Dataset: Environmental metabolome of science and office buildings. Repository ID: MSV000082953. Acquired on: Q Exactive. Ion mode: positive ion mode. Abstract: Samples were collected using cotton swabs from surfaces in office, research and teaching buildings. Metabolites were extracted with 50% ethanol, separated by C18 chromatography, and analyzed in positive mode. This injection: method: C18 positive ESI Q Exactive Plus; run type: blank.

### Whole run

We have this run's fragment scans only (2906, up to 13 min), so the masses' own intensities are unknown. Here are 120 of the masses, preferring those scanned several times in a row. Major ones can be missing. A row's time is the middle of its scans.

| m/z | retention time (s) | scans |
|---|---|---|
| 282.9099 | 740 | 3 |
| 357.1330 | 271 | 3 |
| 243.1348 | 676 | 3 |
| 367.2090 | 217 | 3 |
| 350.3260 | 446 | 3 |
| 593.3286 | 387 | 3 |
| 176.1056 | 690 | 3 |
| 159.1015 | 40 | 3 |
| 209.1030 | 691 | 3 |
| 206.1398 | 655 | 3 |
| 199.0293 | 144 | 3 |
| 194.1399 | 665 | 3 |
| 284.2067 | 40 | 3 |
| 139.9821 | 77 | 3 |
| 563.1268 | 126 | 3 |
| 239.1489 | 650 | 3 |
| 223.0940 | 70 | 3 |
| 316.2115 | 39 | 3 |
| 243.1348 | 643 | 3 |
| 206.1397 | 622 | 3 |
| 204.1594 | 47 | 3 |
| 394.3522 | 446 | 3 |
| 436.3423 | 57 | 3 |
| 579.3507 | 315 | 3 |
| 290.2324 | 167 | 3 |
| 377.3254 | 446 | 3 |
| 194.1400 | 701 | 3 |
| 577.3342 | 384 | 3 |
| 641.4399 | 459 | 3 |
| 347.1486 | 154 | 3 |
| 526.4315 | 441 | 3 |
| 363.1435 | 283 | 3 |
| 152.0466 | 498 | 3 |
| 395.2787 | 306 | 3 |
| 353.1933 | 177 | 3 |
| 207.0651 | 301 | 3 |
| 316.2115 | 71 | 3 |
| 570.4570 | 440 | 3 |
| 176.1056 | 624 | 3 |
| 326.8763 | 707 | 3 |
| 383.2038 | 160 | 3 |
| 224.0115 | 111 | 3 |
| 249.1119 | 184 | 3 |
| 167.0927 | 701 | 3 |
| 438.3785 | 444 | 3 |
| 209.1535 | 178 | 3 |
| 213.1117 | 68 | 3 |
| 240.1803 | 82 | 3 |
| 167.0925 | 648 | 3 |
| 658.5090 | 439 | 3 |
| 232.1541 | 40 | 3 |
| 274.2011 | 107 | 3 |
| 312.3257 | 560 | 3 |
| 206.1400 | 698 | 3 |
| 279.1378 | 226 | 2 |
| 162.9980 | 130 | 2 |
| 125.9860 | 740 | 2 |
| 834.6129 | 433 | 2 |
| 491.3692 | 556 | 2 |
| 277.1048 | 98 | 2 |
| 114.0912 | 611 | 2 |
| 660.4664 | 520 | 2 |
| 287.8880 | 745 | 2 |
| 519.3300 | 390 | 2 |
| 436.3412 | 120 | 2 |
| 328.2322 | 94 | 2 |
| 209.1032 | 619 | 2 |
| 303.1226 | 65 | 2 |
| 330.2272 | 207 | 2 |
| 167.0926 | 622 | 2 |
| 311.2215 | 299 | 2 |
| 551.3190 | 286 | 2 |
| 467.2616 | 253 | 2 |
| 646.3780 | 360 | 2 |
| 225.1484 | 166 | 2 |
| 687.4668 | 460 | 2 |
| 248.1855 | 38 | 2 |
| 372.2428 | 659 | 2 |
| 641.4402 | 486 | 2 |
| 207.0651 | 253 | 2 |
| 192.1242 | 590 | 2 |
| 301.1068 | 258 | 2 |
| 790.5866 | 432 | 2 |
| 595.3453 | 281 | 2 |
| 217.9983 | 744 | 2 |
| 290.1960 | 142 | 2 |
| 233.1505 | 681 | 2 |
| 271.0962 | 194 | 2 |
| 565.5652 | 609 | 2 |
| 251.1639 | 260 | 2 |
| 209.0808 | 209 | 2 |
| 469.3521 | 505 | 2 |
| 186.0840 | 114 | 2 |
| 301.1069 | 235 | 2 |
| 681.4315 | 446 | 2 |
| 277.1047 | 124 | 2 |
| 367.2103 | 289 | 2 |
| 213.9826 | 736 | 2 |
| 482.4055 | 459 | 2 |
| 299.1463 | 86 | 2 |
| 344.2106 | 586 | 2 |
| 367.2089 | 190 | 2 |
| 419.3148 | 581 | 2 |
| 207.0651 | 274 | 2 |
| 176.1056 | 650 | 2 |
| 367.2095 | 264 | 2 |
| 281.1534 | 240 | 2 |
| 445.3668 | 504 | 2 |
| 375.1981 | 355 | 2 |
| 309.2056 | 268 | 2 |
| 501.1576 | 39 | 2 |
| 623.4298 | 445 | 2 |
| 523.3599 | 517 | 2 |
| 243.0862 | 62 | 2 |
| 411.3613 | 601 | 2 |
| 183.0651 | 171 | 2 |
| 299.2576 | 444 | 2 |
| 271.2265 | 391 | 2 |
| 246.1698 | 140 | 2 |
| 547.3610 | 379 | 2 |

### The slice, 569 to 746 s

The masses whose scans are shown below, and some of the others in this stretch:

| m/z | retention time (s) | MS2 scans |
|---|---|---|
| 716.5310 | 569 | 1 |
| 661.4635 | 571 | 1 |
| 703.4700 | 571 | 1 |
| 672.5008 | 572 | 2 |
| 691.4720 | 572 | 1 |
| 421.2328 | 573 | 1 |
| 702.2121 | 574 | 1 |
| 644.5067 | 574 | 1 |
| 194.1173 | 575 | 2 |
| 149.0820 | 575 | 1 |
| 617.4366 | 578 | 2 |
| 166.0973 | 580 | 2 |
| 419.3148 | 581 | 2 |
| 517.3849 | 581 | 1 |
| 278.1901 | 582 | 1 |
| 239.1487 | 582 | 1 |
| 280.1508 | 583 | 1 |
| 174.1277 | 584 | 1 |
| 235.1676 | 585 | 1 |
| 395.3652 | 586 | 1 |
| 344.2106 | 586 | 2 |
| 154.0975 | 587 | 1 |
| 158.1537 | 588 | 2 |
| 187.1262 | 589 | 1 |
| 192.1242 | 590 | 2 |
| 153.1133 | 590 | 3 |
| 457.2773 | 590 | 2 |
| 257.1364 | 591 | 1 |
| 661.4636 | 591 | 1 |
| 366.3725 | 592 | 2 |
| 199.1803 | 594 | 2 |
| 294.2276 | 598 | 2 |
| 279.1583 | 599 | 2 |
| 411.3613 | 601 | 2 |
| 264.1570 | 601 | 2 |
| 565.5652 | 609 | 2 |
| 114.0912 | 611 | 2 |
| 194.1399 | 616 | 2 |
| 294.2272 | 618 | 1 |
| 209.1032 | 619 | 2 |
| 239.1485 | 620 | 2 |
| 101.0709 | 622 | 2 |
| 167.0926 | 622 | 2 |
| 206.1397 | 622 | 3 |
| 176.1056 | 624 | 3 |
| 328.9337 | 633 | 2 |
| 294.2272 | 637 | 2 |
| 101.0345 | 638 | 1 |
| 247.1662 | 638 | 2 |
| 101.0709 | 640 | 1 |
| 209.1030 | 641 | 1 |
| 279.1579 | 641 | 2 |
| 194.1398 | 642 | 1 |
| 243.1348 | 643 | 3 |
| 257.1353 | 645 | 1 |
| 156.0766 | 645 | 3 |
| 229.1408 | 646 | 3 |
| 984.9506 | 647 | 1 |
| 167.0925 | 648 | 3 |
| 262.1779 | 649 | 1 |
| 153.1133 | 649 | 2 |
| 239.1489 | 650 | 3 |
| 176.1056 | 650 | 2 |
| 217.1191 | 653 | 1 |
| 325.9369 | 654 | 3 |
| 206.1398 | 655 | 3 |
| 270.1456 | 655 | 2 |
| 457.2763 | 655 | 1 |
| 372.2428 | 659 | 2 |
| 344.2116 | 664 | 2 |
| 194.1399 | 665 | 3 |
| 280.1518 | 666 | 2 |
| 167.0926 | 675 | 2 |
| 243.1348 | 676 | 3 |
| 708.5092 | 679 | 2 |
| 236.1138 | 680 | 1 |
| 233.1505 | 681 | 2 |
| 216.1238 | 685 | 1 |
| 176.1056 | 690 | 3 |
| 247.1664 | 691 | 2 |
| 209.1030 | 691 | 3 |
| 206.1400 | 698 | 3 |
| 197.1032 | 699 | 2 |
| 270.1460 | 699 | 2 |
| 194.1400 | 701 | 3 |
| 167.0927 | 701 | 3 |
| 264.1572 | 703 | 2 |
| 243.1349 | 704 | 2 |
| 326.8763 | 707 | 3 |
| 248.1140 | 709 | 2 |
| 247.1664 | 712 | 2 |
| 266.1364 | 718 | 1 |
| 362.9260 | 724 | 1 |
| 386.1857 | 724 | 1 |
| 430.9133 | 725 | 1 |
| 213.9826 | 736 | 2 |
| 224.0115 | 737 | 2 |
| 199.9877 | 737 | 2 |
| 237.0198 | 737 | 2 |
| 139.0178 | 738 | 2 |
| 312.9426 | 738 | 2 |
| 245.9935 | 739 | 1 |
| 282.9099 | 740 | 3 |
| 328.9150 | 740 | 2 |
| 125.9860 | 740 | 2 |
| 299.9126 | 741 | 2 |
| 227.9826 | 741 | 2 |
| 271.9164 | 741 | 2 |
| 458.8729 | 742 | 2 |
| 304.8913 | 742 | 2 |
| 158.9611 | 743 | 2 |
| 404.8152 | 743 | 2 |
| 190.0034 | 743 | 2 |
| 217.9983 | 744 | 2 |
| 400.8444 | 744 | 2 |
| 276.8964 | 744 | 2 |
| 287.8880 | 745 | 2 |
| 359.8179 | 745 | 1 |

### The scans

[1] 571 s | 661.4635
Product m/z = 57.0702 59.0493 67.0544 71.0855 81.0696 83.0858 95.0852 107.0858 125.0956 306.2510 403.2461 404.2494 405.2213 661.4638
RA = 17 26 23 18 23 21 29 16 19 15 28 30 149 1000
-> Fragments with one fitting formula: 107.0858 C8H11+, 95.0852 C7H11+, 83.0858 C6H11+, 81.0696 C6H9+, 71.0855 C5H11+, 67.0544 C5H7+, 59.0493 C3H7O+, 57.0702 C4H9+.

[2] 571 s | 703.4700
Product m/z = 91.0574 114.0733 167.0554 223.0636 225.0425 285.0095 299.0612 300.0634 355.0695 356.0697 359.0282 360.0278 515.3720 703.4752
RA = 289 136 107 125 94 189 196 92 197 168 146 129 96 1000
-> Reads as siloxane background ion. A better scan would help confirm this. Estimated probability 0.93.

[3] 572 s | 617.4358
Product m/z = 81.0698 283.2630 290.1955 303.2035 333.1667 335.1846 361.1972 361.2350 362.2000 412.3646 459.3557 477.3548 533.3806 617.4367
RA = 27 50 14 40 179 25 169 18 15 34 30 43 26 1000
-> Fragments with one fitting formula: 81.0698 C6H9+.

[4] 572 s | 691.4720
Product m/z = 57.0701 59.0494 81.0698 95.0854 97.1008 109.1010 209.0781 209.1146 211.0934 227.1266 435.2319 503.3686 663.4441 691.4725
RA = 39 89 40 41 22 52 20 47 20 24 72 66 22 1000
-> Best ion formula, uncertain: C38H68NaO9+.
Peaks: 691.4725 precursor | 663.4441 C36H64NaO9+ (loss of C2H4) | 503.3686 C29H52NaO5+ (loss of C9H16O4) | 227.1266 C12H19O4+ | 211.0934 C9H16NaO4+ | 209.1146 C10H18NaO3+ | 209.0781 C9H14NaO4+ | 109.1010 C8H13+ | 97.1008 C7H13+ | 95.0854 C7H11+ | 81.0698 C6H9+ | 59.0494 C3H7O+ | 57.0701 C4H9+

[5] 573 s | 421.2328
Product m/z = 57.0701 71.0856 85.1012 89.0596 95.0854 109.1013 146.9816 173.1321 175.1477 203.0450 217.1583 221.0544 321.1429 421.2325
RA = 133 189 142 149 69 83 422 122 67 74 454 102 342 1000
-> [M+Na]+ of C18H39O7P; best candidate, uncertain: Tri(butoxyethyl)phosphate, CCCCOCCOP(=O)(OCCOCCCC)OCCOCCCC. Estimated probability 0.58. Likely class: Organic phosphoric acids and derivatives.
Peaks: 421.2325 precursor | 321.1429 C12H27NaO6P+ (loss of C6H12O) | 221.0544 C6H15NaO5P+ | 217.1583 C15H21O+ | 203.0450 C6H13NaO4P+ | 175.1477 C13H19+ | 173.1321 C13H17+ | 146.9816 C2H5NaO4P+ | 109.1013 C8H13+ | 95.0854 C7H11+ | 89.0596 C4H9O2+ | 85.1012 C6H13+ | 71.0856 C5H11+ | 57.0701 C4H9+
Possible structures for C18H39O7P [M+Na]+ (probability): Tri(butoxyethyl)phosphate, CCCCOCCOP(=O)(OCCOCCCC)OCCOCCCC (62%) | not listed (38%)

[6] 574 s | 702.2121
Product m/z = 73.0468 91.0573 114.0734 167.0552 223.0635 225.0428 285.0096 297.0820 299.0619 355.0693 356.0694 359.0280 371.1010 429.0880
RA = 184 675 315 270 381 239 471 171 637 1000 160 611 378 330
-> Reads as siloxane background ion. Estimated probability 0.95.

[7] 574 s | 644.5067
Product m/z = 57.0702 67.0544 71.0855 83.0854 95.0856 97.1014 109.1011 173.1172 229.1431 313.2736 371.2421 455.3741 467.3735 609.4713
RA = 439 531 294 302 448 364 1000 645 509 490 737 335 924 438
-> Best ion formula, uncertain: C36H70NO8+.
Peaks: 609.4713 C36H65O7+ (loss of H2O + NH3) | 467.3735 C28H51O5+ (loss of C8H19NO3) | 455.3741 C27H51O5+ (loss of C9H19NO3) | 371.2421 C20H35O6+ | 313.2736 C19H37O3+ | 229.1431 C12H21O4+ | 173.1172 C9H17O3+ | 109.1011 C8H13+ | 97.1014 C7H13+ | 95.0856 C7H11+ | 83.0854 C6H11+ | 71.0855 C5H11+ | 67.0544 C5H7+ | 57.0702 C4H9+

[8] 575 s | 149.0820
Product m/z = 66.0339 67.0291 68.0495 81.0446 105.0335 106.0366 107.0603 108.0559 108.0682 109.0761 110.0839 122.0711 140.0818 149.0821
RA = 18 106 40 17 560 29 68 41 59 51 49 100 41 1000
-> Likely formula C7H8N4 ([M+H]+, ion C7H9N4+).

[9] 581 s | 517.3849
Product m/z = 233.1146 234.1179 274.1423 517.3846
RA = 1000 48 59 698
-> Likely formula C30H54O5 ([M+Na]+, ion C30H54NaO5+). Estimated probability 0.87.
Peaks: 517.3846 precursor | 233.1146 C12H18NaO3+

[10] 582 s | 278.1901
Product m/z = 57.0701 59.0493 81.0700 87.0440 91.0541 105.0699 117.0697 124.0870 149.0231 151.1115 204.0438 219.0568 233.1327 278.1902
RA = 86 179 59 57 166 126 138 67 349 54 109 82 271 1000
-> Ion formula C20H24N+; adduct and structure open.

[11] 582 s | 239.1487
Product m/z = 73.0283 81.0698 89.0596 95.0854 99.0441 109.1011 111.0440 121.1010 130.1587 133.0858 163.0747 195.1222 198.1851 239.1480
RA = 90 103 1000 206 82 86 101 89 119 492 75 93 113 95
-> Likely pentaethylene glycol, OCCOCCOCCOCCOCCO or a close isomer (C10H22O6, [M+H]+). Estimated probability 0.76.
Peaks: 239.1480 precursor | 195.1222 C8H19O5+ (loss of C2H4O) | 133.0858 C6H13O3+ (loss of C4H10O3) | 121.1010 C9H13+ | 111.0440 C6H7O2+ | 109.1011 C8H13+ | 99.0441 C5H7O2+ | 95.0854 C7H11+ | 89.0596 C4H9O2+ (loss of C6H14O4) | 81.0698 C6H9+ | 73.0283 C3H5O2+
Possible structures for C10H22O6 [M+H]+ (probability): pentaethylene glycol, OCCOCCOCCOCCOCCO (41%) | not listed (59%)

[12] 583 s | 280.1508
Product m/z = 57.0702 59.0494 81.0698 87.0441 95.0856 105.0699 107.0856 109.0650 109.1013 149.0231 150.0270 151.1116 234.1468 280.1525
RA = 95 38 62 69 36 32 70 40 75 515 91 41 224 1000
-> Fragments with one fitting formula: 151.1116 C10H15O+, 109.1013 C8H13+, 109.0650 C7H9O+, 107.0856 C8H11+, 95.0856 C7H11+, 87.0441 C4H7O2+, 81.0698 C6H9+, 59.0494 C3H7O+, 57.0702 C4H9+.

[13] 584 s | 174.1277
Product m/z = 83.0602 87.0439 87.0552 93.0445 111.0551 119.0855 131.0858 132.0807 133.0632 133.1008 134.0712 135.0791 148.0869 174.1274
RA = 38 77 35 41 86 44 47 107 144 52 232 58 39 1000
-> Best ion formula, uncertain: C12H16N+.

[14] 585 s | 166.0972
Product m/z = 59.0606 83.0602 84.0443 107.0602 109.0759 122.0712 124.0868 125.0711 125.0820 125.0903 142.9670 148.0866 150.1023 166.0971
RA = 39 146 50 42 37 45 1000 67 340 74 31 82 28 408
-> Likely formula C8H11N3O ([M+H]+, ion C8H12N3O+). Estimated probability 0.90.
Peaks: 166.0971 precursor | 148.0866 C8H10N3+ (loss of H2O) | 125.0711 C6H9N2O+ (loss of C2H3N) | 124.0868 C6H10N3+ (loss of C2H2O) | 122.0712 C6H8N3+ (loss of C2H4O) | 107.0602 C6H7N2+ (loss of C2H5NO) | 84.0443 C4H6NO+ (loss of C4H6N2) | 83.0602 C4H7N2+ (loss of C4H5NO)
Possible structures for C8H11N3O [M+H]+ (probability): N-(2,5-dimethylpyrimidin-4-yl)acetamide, CC(=O)Nc1nc(C)ncc1C (in silico) (9%) | CC(=O)Nc1cnc(C)nc1C (in silico) (4%) | CC(=O)Nc1nc(C)cnc1C (in silico) (4%) | not listed (83%)

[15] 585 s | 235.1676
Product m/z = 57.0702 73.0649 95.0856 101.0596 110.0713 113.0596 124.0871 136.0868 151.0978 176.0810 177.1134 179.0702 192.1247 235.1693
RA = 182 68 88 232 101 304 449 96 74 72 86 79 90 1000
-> Fragments with one fitting formula: 151.0978 C7H11N4+, 136.0868 C7H10N3+, 124.0871 C6H10N3+, 113.0596 C6H9O2+, 110.0713 C5H8N3+, 101.0596 C5H9O2+, 95.0856 C7H11+, 73.0649 C4H9O+, 57.0702 C4H9+. Possible markers: 110.0713 (histidine immonium).

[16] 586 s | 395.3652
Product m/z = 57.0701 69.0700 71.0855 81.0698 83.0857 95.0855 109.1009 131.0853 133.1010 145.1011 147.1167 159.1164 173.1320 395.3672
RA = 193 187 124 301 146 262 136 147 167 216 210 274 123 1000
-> Likely formula C29H50O2 ([M+H-2H2O]+, ion C29H47+). Estimated probability 0.83. Likely class: Steroids and steroid derivatives.
Peaks: 395.3672 precursor | 173.1320 C13H17+ | 159.1164 C12H15+ | 147.1167 C11H15+ | 145.1011 C11H13+ | 133.1010 C10H13+ | 131.0853 C10H11+ | 109.1009 C8H13+ | 95.0855 C7H11+ | 83.0857 C6H11+ | 81.0698 C6H9+ | 71.0855 C5H11+ | 69.0700 C5H9+ | 57.0701 C4H9+

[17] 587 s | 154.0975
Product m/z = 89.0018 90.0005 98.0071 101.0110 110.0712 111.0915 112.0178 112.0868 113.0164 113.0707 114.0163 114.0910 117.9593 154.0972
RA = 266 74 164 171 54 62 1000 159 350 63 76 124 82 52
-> Likely formula C7H11N3O ([M+H]+, ion C7H12N3O+). Some main peaks are unassigned, so the spectrum may be mixed.

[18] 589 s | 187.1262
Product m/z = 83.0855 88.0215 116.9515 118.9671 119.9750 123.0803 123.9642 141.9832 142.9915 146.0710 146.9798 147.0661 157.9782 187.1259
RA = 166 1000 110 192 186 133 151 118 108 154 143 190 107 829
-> Best ion formula, uncertain: C9H19N2S+. This spectrum alone may not be enough to confirm it.

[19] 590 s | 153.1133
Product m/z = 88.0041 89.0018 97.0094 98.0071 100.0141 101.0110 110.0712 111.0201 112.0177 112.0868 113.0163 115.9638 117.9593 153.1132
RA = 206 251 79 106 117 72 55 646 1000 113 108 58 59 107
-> Ion formula C7H13N4+; adduct and structure open. A better scan would help confirm this. Some main peaks are unassigned, so the spectrum may be mixed.

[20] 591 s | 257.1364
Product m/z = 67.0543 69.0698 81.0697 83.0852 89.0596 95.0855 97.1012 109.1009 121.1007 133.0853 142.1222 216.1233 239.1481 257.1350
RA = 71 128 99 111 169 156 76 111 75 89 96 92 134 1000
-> Fragments with one fitting formula: 121.1007 C9H13+, 109.1009 C8H13+, 97.1012 C7H13+, 95.0855 C7H11+, 89.0596 C4H9O2+, 83.0852 C6H11+, 81.0697 C6H9+, 69.0698 C5H9+, 67.0543 C5H7+. Possible markers: 89.0596 (polyethylene glycol unit).

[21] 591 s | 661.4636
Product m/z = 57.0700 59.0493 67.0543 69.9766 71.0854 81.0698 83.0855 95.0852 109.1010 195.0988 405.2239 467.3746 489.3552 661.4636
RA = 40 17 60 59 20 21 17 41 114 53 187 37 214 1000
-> Best ion formula, uncertain: C37H66NaO8+.
Peaks: 661.4636 precursor | 405.2239 C21H34NaO6+ | 195.0988 C9H16NaO3+ | 109.1010 C8H13+ | 95.0852 C7H11+ | 83.0855 C6H11+ | 81.0698 C6H9+ | 71.0854 C5H11+ | 67.0543 C5H7+ | 59.0493 C3H7O+ | 57.0700 C4H9+

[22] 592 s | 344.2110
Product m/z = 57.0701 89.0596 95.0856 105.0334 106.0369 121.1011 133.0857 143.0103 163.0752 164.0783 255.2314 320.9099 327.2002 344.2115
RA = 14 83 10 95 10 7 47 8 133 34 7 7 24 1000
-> Fragments with one fitting formula: 133.0857 C6H13O3+, 121.1011 C9H13+, 95.0856 C7H11+, 89.0596 C4H9O2+, 57.0701 C4H9+. Possible markers: 133.0857 (polyethylene glycol unit), 89.0596 (polyethylene glycol unit).

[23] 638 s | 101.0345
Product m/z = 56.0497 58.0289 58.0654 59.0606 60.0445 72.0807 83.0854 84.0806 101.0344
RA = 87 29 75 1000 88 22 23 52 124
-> Likely formula C3H4N2O2 ([M+H]+, ion C3H5N2O2+). Some main peaks are unassigned, so the spectrum may be mixed.

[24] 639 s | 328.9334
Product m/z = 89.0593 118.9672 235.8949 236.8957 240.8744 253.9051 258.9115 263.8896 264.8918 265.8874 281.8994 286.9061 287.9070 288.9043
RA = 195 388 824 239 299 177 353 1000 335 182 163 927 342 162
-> Reads as inorganic or metal-containing ion. Estimated probability 0.80.

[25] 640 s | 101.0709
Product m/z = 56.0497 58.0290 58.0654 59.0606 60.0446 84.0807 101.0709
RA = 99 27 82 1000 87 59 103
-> Likely formula C4H8N2O ([M+H]+, ion C4H9N2O+). Estimated probability 0.81.
Peaks: 101.0709 precursor | 60.0446 C2H6NO+ (loss of C2H3N) | 59.0606 C2H7N2+ (loss of C2H2O) | 58.0654 C3H8N+ (loss of HNCO) | 56.0497 C3H6N+ (loss of CH3NO)

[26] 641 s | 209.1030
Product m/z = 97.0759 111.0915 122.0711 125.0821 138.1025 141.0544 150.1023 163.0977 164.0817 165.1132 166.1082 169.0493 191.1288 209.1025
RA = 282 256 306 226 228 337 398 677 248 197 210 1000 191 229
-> Likely formula C9H12N4O2 ([M+H]+, ion C9H13N4O2+). A better scan would help confirm this. Estimated probability 0.73.
Peaks: 209.1025 precursor | 165.1132 C8H13N4+ (loss of CO2) | 164.0817 C8H10N3O+ (loss of CH3NO) | 163.0977 C8H11N4+ (loss of CH2O2) | 150.1023 C8H12N3+ (loss of CHNO2) | 138.1025 C7H12N3+ (loss of C2HNO2) | 125.0821 C5H9N4+ (loss of C4H4O2) | 122.0711 C6H8N3+ (loss of C3H5NO2) | 111.0915 C6H11N2+ (loss of C3H2N2O2) | 97.0759 C5H9N2+ (loss of C4H4N2O2)

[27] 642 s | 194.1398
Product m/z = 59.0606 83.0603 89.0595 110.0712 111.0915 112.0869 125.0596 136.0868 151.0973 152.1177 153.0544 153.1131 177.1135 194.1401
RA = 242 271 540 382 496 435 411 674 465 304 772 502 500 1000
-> Best ion formula, uncertain: C9H16N5+. Estimated probability 0.88.
Peaks: 194.1401 precursor | 153.1131 C7H13N4+ (loss of C2H3N) | 152.1177 C8H14N3+ (loss of CH2N2) | 151.0973 C7H11N4+ (loss of C2H5N) | 136.0868 C7H10N3+ (loss of C2H6N2) | 112.0869 C5H10N3+ (loss of C4H6N2) | 111.0915 C6H11N2+ (loss of C3H5N3) | 110.0712 C5H8N3+ (loss of C4H8N2) | 83.0603 C4H7N2+ (loss of C5H9N3) | 59.0606 C2H7N2+ (loss of C7H9N3)

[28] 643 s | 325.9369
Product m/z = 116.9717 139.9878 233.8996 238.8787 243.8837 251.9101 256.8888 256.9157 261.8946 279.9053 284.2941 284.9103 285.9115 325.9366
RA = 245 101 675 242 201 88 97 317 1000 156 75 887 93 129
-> Reads as inorganic or metal-containing ion. Estimated probability 0.80.

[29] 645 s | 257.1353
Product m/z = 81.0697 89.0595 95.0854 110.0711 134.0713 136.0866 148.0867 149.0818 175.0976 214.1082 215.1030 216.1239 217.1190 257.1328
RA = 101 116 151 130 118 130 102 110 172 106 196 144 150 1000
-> Fragments with one fitting formula: 149.0818 C7H9N4+, 148.0867 C8H10N3+, 136.0866 C7H10N3+, 134.0713 C7H8N3+, 110.0711 C5H8N3+, 95.0854 C7H11+, 89.0595 C4H9O2+, 81.0697 C6H9+. Possible markers: 110.0711 (histidine immonium), 89.0595 (polyethylene glycol unit).

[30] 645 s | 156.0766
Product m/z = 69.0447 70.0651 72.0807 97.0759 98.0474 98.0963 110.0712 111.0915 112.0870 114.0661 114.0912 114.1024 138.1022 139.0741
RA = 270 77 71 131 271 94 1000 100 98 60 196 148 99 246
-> [M+H]+ of C6H9N3O2, probably histidine, NC(Cc1c[nH]cn1)C(=O)O. Estimated probability 0.76.
Peaks: 139.0741 C6H9N3O+• | 114.0661 C4H8N3O+ (loss of C2H2O) | 112.0870 C5H10N3+ (loss of CO2) | 110.0712 C5H8N3+ histidine immonium | 97.0759 C5H9N2+ (loss of CHNO2) | 72.0807 C4H10N+ (loss of C2N2O2) | 70.0651 C4H8N+ (loss of C2H2N2O2) | 69.0447 C3H5N2+ (loss of C3H5NO2)
Possible structures for C6H9N3O2 [M+H]+ (probability): histidine, NC(Cc1c[nH]cn1)C(=O)O (76%) | not listed (24%)

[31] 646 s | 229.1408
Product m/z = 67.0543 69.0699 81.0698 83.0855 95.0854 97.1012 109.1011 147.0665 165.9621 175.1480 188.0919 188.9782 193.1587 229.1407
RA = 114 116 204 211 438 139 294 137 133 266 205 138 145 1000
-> No annotation.

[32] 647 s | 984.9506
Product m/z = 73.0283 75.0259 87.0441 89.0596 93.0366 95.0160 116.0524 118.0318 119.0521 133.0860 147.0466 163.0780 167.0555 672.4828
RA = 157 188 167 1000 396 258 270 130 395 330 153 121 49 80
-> Fragments with one fitting formula: 133.0860 C6H13O3+, 89.0596 C4H9O2+, 87.0441 C4H7O2+, 73.0283 C3H5O2+. Possible markers: 133.0860 (polyethylene glycol unit), 89.0596 (polyethylene glycol unit).

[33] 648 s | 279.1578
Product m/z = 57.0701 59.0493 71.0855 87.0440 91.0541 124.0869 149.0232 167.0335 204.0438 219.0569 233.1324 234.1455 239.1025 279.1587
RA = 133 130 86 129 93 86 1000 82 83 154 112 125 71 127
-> Likely formula C16H22O4 ([M+H]+, ion C16H23O4+). A better scan would help confirm this. Estimated probability 0.79.
Peaks: 279.1587 precursor | 167.0335 C8H7O4+ (loss of C8H16) | 149.0232 C8H5O3+ (loss of C8H18O) | 91.0541 C7H7+ (loss of C9H16O4) | 87.0440 C4H7O2+ (loss of C12H16O2) | 71.0855 C5H11+ | 59.0493 C3H7O+ | 57.0701 C4H9+
Possible structures for C16H22O4 [M+H]+ (probability): Octyl hydrogen phthalate, CCCCCCCCOC(=O)c1ccccc1C(=O)O (20%) | Diisobutyl phthalate, CC(C)COC(=O)c1ccccc1C(=O)OCC(C)C (7%) | MEHP, CCCCC(CC)COC(=O)c1ccccc1C(=O)O (6%) | Dibutyl phthalate, CCCCOC(=O)c1ccccc1C(=O)OCCCC (5%) | not listed (62%)

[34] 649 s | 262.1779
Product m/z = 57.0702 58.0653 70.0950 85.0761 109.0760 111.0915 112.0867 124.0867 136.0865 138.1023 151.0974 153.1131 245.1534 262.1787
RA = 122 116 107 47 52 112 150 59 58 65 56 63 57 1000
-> Best ion formula, uncertain: C14H25NNaO2+. Another ion of the same compound would help confirm this.

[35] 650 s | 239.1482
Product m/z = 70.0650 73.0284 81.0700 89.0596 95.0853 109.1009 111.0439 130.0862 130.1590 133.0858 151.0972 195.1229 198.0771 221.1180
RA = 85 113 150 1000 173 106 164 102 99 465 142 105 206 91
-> Best ion formula, uncertain: C10H23O6+. A better scan would help confirm this. Estimated probability 0.77.
Peaks: 195.1229 C8H19O5+ (loss of C2H4O) | 151.0972 C6H15O4+ (loss of C4H8O2) | 133.0858 C6H13O3+ (loss of C4H10O3) | 111.0439 C6H7O2+ | 109.1009 C8H13+ | 95.0853 C7H11+ | 89.0596 C4H9O2+ (loss of C6H14O4) | 81.0700 C6H9+ | 73.0284 C3H5O2+
Possible structures for C10H22O6 [M+H]+ (probability): pentaethylene glycol, OCCOCCOCCOCCOCCO (31%) | not listed (69%)

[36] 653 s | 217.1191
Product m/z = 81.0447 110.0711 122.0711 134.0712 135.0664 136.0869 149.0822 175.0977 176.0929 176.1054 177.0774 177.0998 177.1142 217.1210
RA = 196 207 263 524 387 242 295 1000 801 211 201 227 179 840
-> Best ion formula, uncertain: C10H13N6+. A better scan would help confirm this. Estimated probability 0.78.
Peaks: 217.1210 precursor | 177.0998 C8H11N5+• | 176.1054 C9H12N4+• | 176.0929 C8H10N5+ (loss of C2H3N) | 175.0977 C9H11N4+ (loss of CH2N2) | 149.0822 C7H9N4+ (loss of C3H4N2) | 136.0869 C7H10N3+ (loss of C3H3N3) | 135.0664 C6H7N4+ (loss of C4H6N2) | 134.0712 C7H8N3+ (loss of C3H5N3) | 122.0711 C6H8N3+ (loss of C4H5N3) | 110.0711 C5H8N3+ (loss of C5H5N3) | 81.0447 C4H5N2+ (loss of C6H8N4)

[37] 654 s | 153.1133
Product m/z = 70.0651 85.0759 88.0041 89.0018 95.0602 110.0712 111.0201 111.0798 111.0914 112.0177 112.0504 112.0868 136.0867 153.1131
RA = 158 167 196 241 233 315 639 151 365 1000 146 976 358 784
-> Ion formula C7H13N4+; adduct and structure open. Estimated probability 0.97.
Peaks: 153.1131 precursor | 136.0867 C7H10N3+ (loss of NH3) | 112.0868 C5H10N3+ (loss of C2H3N) | 111.0914 C6H11N2+ (loss of CH2N2) | 110.0712 C5H8N3+ (loss of C2H5N) | 95.0602 C5H7N2+ (loss of C2H6N2) | 85.0759 C4H9N2+ (loss of C3H4N2) | 70.0651 C4H8N+ (loss of C3H5N3)

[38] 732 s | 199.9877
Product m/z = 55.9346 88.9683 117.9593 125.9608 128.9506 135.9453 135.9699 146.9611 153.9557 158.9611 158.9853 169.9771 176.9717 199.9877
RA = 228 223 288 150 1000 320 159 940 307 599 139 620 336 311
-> Reads as inorganic or metal-containing ion. Estimated probability 0.80.

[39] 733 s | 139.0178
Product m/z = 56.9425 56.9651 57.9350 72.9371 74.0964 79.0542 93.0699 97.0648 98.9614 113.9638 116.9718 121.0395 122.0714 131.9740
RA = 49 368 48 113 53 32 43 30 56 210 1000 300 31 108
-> Reads as inorganic or metal-containing ion. Estimated probability 0.80.

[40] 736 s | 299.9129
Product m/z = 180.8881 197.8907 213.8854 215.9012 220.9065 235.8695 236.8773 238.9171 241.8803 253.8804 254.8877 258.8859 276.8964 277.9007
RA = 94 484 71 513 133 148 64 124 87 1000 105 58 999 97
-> Reads as inorganic or metal-containing ion. Estimated probability 0.80.

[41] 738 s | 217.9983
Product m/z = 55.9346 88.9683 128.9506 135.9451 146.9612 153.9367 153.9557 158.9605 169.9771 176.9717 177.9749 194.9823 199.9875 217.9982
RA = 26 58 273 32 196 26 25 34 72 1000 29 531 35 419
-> Reads as inorganic or metal-containing ion. Estimated probability 0.80.

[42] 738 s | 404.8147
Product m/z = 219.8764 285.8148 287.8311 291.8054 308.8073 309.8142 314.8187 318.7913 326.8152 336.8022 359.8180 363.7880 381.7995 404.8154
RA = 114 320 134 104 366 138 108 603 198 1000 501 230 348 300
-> Reads as inorganic or metal-containing ion. Estimated probability 0.80.

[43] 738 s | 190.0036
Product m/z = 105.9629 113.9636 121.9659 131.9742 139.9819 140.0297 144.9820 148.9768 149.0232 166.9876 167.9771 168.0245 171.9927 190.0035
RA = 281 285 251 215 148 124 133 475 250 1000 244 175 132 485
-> Reads as inorganic or metal-containing ion. Estimated probability 0.80.

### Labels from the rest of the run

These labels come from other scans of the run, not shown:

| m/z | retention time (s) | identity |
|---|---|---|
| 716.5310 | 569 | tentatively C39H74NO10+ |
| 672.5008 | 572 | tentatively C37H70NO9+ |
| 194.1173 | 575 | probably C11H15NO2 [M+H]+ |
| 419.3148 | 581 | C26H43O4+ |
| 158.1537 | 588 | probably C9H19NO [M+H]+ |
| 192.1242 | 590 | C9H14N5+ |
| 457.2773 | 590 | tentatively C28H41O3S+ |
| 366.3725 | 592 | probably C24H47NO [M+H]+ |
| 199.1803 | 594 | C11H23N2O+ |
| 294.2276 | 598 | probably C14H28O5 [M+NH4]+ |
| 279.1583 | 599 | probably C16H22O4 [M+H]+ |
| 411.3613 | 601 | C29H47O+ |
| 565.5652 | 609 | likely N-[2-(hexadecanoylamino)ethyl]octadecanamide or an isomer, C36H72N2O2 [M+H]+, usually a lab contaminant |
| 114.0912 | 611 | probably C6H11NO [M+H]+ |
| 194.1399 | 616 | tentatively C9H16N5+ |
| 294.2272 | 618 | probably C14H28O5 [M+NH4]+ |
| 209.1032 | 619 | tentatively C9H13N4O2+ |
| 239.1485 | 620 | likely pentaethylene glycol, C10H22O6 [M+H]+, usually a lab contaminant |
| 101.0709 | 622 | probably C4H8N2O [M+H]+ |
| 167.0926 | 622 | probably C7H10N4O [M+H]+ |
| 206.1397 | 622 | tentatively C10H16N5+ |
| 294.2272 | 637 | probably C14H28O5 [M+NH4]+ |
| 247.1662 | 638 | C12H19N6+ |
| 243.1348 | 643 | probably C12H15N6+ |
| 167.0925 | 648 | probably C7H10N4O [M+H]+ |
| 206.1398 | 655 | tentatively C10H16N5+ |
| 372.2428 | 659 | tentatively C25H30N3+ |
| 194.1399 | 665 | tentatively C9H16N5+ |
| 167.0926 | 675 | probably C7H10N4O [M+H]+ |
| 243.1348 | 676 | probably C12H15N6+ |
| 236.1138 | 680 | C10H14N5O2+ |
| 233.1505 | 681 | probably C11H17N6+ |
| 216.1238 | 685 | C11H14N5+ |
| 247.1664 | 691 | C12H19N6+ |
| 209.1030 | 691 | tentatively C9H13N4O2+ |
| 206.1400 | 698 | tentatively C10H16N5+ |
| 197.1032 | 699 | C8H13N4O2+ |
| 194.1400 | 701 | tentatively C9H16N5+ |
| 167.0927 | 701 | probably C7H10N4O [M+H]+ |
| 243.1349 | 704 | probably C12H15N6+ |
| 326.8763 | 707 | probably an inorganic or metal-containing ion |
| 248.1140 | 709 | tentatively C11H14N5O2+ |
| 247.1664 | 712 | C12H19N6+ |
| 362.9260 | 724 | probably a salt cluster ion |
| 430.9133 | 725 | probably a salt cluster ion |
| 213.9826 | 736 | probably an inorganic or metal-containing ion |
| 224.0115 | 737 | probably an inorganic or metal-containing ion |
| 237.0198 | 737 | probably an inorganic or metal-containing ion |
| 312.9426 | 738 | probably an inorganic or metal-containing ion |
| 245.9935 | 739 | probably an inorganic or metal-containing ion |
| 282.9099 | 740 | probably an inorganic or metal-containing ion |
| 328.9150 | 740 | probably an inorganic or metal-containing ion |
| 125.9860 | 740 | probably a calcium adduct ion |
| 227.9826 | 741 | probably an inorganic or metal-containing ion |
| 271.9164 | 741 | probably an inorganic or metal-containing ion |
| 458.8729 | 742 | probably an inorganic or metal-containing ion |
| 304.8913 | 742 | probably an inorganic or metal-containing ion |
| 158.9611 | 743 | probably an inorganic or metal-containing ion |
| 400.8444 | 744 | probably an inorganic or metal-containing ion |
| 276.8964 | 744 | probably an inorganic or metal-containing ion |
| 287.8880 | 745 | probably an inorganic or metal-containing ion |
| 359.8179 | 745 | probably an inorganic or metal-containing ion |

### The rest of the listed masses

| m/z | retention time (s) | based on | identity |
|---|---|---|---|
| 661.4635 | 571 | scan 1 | unassigned |
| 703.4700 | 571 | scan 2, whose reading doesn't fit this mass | unassigned |
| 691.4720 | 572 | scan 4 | tentatively C38H68NaO9+ |
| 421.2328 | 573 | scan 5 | tentatively Tri(butoxyethyl)phosphate, C18H39O7P [M+Na]+, usually a lab contaminant |
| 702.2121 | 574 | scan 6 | probably a siloxane background ion |
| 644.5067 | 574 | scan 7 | tentatively C36H70NO8+ |
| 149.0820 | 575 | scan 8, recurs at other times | probably C7H8N4 [M+H]+ (perhaps background, or a peak's tail) |
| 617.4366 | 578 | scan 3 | unassigned |
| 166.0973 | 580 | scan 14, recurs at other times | probably C8H11N3O [M+H]+ (perhaps background, or a peak's tail) |
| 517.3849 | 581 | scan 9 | probably C30H54O5 [M+Na]+ |
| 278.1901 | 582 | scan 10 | probably C20H24N+ |
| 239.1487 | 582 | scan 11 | likely pentaethylene glycol or an isomer, C10H22O6 [M+H]+, usually a lab contaminant |
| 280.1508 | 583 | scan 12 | unassigned |
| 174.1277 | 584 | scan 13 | tentatively C12H16N+ |
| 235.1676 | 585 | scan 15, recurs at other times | unassigned (perhaps background, or a peak's tail) |
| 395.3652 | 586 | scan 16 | probably C29H50O2 [M+H-2H2O]+ |
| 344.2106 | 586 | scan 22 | unassigned |
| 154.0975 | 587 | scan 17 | probably C7H11N3O [M+H]+ (the spectrum may be mixed) |
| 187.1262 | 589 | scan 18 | tentatively C9H19N2S+ |
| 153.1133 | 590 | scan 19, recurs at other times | probably C7H13N4+ (the spectrum may be mixed) (perhaps background, or a peak's tail) |
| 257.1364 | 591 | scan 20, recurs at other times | unassigned (perhaps background, or a peak's tail) |
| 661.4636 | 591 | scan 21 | tentatively C37H66NaO8+ |
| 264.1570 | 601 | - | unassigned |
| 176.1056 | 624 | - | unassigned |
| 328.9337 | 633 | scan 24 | probably an inorganic or metal-containing ion |
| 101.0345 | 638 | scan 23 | probably C3H4N2O2 [M+H]+ (the spectrum may be mixed) |
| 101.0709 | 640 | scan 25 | probably C4H8N2O [M+H]+ |
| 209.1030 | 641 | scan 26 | probably C9H12N4O2 [M+H]+ |
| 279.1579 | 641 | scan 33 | probably C16H22O4 [M+H]+ |
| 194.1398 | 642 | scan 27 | tentatively C9H16N5+ |
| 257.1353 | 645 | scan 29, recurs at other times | unassigned (perhaps background, or a peak's tail) |
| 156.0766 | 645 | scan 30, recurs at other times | likely histidine, C6H9N3O2 [M+H]+ (perhaps background, or a peak's tail) |
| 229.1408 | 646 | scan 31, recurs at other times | unassigned (perhaps background, or a peak's tail) |
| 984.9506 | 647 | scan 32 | unassigned |
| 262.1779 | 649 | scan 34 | tentatively C14H25NNaO2+ |
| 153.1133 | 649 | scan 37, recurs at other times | C7H13N4+ (perhaps background, or a peak's tail) |
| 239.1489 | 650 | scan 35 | tentatively C10H23O6+ |
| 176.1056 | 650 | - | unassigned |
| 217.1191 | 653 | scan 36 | tentatively C10H13N6+ |
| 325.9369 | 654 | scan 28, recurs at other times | probably an inorganic or metal-containing ion (perhaps background, or a peak's tail) |
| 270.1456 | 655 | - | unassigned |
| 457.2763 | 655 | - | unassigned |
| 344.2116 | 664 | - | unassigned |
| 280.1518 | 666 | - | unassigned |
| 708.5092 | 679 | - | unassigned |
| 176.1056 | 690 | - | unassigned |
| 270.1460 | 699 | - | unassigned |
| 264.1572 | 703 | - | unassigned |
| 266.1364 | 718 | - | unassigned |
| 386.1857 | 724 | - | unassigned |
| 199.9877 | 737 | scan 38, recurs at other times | probably an inorganic or metal-containing ion (perhaps background, or a peak's tail) |
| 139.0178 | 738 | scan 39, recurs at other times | probably an inorganic or metal-containing ion (perhaps background, or a peak's tail) |
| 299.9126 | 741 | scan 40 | probably an inorganic or metal-containing ion |
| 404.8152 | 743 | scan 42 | probably an inorganic or metal-containing ion |
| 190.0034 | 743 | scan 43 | probably an inorganic or metal-containing ion |
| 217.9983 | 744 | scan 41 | probably an inorganic or metal-containing ion |